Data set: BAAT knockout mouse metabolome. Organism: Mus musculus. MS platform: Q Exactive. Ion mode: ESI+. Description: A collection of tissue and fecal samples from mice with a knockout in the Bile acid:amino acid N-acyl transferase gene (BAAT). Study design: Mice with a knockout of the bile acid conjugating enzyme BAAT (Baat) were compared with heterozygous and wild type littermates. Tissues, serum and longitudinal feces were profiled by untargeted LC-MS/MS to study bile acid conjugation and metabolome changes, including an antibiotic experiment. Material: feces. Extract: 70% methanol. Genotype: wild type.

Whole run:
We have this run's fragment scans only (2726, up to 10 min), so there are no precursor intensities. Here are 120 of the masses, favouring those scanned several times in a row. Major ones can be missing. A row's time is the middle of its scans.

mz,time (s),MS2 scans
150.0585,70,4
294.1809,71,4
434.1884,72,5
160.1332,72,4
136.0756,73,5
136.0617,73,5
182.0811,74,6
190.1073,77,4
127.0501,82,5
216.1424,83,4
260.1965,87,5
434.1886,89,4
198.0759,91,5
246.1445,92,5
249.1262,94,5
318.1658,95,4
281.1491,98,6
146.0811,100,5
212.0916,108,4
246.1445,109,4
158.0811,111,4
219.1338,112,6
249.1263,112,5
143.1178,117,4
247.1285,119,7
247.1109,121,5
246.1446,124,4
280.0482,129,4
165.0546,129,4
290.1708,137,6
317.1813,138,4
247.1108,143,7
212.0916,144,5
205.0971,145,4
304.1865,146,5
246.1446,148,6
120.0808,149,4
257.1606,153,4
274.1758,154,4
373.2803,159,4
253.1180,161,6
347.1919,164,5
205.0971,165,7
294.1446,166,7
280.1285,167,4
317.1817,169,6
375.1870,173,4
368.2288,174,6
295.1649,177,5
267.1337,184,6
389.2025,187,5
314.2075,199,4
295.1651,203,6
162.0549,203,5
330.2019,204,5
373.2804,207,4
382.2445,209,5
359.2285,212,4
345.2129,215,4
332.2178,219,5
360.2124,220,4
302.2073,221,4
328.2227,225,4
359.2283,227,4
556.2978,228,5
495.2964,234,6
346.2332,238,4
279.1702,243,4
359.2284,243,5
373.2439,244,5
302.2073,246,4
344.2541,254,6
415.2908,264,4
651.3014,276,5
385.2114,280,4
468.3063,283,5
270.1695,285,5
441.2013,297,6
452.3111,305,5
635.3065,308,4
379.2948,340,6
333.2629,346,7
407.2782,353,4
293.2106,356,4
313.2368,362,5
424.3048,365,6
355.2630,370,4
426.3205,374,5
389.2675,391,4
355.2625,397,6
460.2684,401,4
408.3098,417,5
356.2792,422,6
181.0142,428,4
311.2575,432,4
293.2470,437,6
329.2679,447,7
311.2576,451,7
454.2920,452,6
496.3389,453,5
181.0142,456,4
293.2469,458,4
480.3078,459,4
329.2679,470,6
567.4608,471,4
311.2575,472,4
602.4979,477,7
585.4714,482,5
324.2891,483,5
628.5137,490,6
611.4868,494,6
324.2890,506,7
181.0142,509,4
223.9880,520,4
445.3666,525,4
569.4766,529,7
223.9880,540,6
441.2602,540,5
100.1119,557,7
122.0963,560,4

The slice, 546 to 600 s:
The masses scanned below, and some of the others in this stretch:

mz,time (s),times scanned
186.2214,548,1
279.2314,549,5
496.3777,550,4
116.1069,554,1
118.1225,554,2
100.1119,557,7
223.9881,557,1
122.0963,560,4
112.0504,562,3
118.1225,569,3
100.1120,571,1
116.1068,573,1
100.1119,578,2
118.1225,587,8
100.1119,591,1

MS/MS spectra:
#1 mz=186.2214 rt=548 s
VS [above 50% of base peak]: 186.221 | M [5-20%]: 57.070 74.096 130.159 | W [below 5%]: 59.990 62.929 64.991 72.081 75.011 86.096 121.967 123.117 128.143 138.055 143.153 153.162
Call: Composition C12H28N+; not identified further. Class: Organonitrogen compounds.
Assigned peaks:
  57.070: C4H9+
  74.096: C4H12N+
  128.143: C8H18N+
  130.159: C8H20N+
  186.221: C12H28N+ (precursor)

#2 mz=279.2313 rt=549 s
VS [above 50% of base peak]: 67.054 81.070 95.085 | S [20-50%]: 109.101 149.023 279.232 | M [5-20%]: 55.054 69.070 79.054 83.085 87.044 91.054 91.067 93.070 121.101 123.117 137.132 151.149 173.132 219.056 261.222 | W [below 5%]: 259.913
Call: Composition C18H31O2+; not identified further. Class: Fatty Acyls.
Assigned peaks:
  55.054: C4H7+
  67.054: C5H7+
  69.070: C5H9+
  79.054: C6H7+
  81.070: C6H9+
  83.085: C6H11+
  87.044: C4H7O2+
  91.054: C7H7+
  93.070: C7H9+
  95.085: C7H11+
  109.101: C8H13+
  121.101: C9H13+
  123.117: C9H15+
  137.132: C10H17+
  151.149: C11H19+
  261.222: C18H29O+
  279.232: C18H31O2+ (precursor)

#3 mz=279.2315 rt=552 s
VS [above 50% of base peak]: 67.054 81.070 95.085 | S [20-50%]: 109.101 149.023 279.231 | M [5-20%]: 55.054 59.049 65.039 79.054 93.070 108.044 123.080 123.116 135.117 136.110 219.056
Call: Composition C18H31O2+; not identified further. Class: Fatty Acyls.
Assigned peaks:
  55.054: C4H7+
  59.049: C3H7O+
  65.039: C5H5+
  67.054: C5H7+
  79.054: C6H7+
  81.070: C6H9+
  93.070: C7H9+
  95.085: C7H11+
  109.101: C8H13+
  123.080: C8H11O+
  123.116: C9H15+
  135.117: C10H15+
  279.231: C18H31O2+ (precursor)

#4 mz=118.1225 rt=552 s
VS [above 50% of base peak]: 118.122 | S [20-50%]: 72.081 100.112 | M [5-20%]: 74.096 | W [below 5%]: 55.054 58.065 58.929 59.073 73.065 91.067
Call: Ion C6H16NO+, likely [M+H]+ of C6H15NO; structure open.
Structure candidates for C6H15NO [M+H]+, most likely first:
  N,N-Diethylethanolamine, CCN(CC)CCO, p=0.37
  3-(ethylamino)butan-2-ol, CCNC(C)C(C)O, p=0.07
  other, p=0.56
Assigned peaks:
  55.054: C4H7+
  58.065: C3H8N+
  72.081: C4H10N+
  73.065: C4H9O+
  74.096: C4H12N+
  100.112: C6H14N+
  118.122: C6H16NO+ (precursor)

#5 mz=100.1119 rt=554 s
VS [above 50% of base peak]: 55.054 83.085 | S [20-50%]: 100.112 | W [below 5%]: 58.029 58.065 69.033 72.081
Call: Composition C6H14N+; not identified further. Class: Organonitrogen compounds.
Assigned peaks:
  55.054: C4H7+
  72.081: C4H10N+
  83.085: C6H11+
  100.112: C6H14N+ (precursor)

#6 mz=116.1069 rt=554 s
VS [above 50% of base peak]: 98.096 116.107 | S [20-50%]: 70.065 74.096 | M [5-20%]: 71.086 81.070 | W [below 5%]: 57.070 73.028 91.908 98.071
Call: Composition C6H14NO+; not identified further.
Assigned peaks:
  57.070: C4H9+
  70.065: C4H8N+
  71.086: C5H11+
  74.096: C4H12N+
  81.070: C6H9+
  98.096: C6H12N+
  116.107: C6H14NO+ (precursor)

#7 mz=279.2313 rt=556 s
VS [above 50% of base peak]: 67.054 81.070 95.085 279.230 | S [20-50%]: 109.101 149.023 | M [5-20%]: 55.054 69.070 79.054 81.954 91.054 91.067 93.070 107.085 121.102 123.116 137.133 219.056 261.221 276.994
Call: Composition C18H31O2+; not identified further. Class: Fatty Acyls.
Assigned peaks:
  55.054: C4H7+
  67.054: C5H7+
  69.070: C5H9+
  79.054: C6H7+
  81.070: C6H9+
  91.054: C7H7+
  93.070: C7H9+
  95.085: C7H11+
  107.085: C8H11+
  109.101: C8H13+
  121.102: C9H13+
  123.116: C9H15+
  137.133: C10H17+
  261.221: C18H29O+
  279.230: C18H31O2+ (precursor)

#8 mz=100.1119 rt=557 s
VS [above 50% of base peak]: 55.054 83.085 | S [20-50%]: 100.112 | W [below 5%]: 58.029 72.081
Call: Composition C6H14N+; not identified further. Class: Organonitrogen compounds.
Assigned peaks:
  55.054: C4H7+
  83.085: C6H11+
  100.112: C6H14N+ (precursor)

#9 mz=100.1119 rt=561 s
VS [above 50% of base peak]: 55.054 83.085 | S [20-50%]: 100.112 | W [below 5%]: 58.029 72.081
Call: Composition C6H14N+; not identified further. Class: Organonitrogen compounds.
Assigned peaks:
  55.054: C4H7+
  72.081: C4H10N+
  83.085: C6H11+
  100.112: C6H14N+ (precursor)

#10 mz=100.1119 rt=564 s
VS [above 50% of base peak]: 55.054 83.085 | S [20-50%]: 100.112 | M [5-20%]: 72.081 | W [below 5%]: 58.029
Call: Composition C6H14N+; not identified further. Class: Organonitrogen compounds.
Assigned peaks:
  55.054: C4H7+
  72.081: C4H10N+
  83.085: C6H11+
  100.112: C6H14N+ (precursor)

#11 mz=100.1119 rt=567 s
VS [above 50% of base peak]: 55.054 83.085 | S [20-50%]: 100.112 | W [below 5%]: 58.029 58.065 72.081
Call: Composition C6H14N+; not identified further. Class: Organonitrogen compounds.
Assigned peaks:
  55.054: C4H7+
  72.081: C4H10N+
  83.085: C6H11+
  100.112: C6H14N+ (precursor)

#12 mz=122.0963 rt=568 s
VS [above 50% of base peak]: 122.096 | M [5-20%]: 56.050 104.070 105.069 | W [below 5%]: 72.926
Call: Ion C8H12N+, likely [M+H]+ of C8H11N; structure open.
Structure candidates for C8H11N [M+H]+, most likely first:
  tricyclo[3.2.1.02,4]oct-6-en-3-amine, NC1C2C3C=CC(C3)C12, p=0.22
  tricyclo[5.1.0.02,4]oct-5-en-4-amine, NC12C=CC3CC3C1C2, p=0.09
  4-methylcyclohepta-2,4,6-trien-1-amine, CC1=CC=CC(N)C=C1, p=0.07
  Phenethylamine, NCCc1ccccc1, p=0.06
  Phenylethylamine, CC(N)c1ccccc1, p=0.03
  other, p=0.53
Assigned peaks:
  56.050: C3H6N+
  105.069: C8H9+
  122.096: C8H12N+ (precursor)

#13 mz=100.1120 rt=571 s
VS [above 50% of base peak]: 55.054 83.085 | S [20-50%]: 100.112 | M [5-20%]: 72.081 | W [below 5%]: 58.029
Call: Composition C6H14N+; not identified further. Class: Organonitrogen compounds.
Assigned peaks:
  55.054: C4H7+
  72.081: C4H10N+
  83.085: C6H11+
  100.112: C6H14N+ (precursor)

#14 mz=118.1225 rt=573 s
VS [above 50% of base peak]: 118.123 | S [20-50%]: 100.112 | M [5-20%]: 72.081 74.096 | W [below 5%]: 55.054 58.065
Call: [M+H]+ of C6H15NO: N,N-Diethylethanolamine, CCN(CC)CCO. Class: Organonitrogen compounds.
Structure candidates for C6H15NO [M+H]+, most likely first:
  N,N-Diethylethanolamine, CCN(CC)CCO, p=0.95
  other, p=0.05
Assigned peaks:
  55.054: C4H7+
  58.065: C3H8N+
  72.081: C4H10N+
  74.096: C4H12N+
  100.112: C6H14N+
  118.123: C6H16NO+ (precursor)

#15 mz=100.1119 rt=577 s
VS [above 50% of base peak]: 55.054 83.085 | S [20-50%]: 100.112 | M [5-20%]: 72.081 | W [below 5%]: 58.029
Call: Composition C6H14N+; not identified further. Class: Organonitrogen compounds.
Assigned peaks:
  55.054: C4H7+
  72.081: C4H10N+
  83.085: C6H11+
  100.112: C6H14N+ (precursor)

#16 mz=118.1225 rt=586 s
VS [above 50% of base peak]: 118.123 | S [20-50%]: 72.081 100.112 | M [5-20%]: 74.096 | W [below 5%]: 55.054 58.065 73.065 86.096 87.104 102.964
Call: [M+H]+ of C6H15NO: N,N-Diethylethanolamine, CCN(CC)CCO. Class: Organonitrogen compounds.
Structure candidates for C6H15NO [M+H]+, most likely first:
  N,N-Diethylethanolamine, CCN(CC)CCO, p=0.96
  other, p=0.04
Assigned peaks:
  55.054: C4H7+
  58.065: C3H8N+
  72.081: C4H10N+
  73.065: C4H9O+
  74.096: C4H12N+
  86.096: C5H12N+
  100.112: C6H14N+
  118.123: C6H16NO+ (precursor)

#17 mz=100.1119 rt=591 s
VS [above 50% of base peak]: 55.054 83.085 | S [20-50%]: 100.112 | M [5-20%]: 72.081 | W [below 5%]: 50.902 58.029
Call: Composition C6H14N+; not identified further. Class: Organonitrogen compounds.
Assigned peaks:
  55.054: C4H7+
  72.081: C4H10N+
  83.085: C6H11+
  100.112: C6H14N+ (precursor)

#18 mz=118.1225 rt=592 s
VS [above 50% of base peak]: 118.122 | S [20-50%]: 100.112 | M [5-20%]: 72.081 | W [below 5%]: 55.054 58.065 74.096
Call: [M+H]+ of C6H15NO: N,N-Diethylethanolamine, CCN(CC)CCO. Class: Organonitrogen compounds.
Structure candidates for C6H15NO [M+H]+, most likely first:
  N,N-Diethylethanolamine, CCN(CC)CCO, p=0.95
  other, p=0.05
Assigned peaks:
  55.054: C4H7+
  58.065: C3H8N+
  72.081: C4H10N+
  74.096: C4H12N+
  100.112: C6H14N+
  118.122: C6H16NO+ (precursor)

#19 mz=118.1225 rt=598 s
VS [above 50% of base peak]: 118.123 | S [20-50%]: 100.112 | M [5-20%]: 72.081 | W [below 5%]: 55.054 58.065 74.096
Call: [M+H]+ of C6H15NO: N,N-Diethylethanolamine, CCN(CC)CCO. Class: Organonitrogen compounds.
Structure candidates for C6H15NO [M+H]+, most likely first:
  N,N-Diethylethanolamine, CCN(CC)CCO, p=0.95
  other, p=0.05
Assigned peaks:
  55.054: C4H7+
  58.065: C3H8N+
  72.081: C4H10N+
  74.096: C4H12N+
  100.112: C6H14N+
  118.123: C6H16NO+ (precursor)

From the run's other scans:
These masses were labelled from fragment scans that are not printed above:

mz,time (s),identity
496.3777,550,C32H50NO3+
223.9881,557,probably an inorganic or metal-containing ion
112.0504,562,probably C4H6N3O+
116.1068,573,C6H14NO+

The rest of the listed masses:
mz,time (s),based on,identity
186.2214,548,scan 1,C12H28N+
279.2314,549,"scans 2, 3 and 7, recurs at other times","C18H31O2+ (perhaps background, or a peak's tail)"
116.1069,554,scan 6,C6H14NO+
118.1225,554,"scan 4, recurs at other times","probably C6H15NO [M+H]+ (perhaps background, or a peak's tail)"
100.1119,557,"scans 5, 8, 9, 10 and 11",C6H14N+
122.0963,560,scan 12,probably C8H11N [M+H]+
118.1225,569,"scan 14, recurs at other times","N,N-Diethylethanolamine, C6H15NO [M+H]+, usually a lab contaminant (perhaps background, or a peak's tail)"
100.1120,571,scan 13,C6H14N+
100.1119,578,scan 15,C6H14N+
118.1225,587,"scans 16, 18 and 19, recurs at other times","N,N-Diethylethanolamine, C6H15NO [M+H]+, usually a lab contaminant (perhaps background, or a peak's tail)"
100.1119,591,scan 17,C6H14N+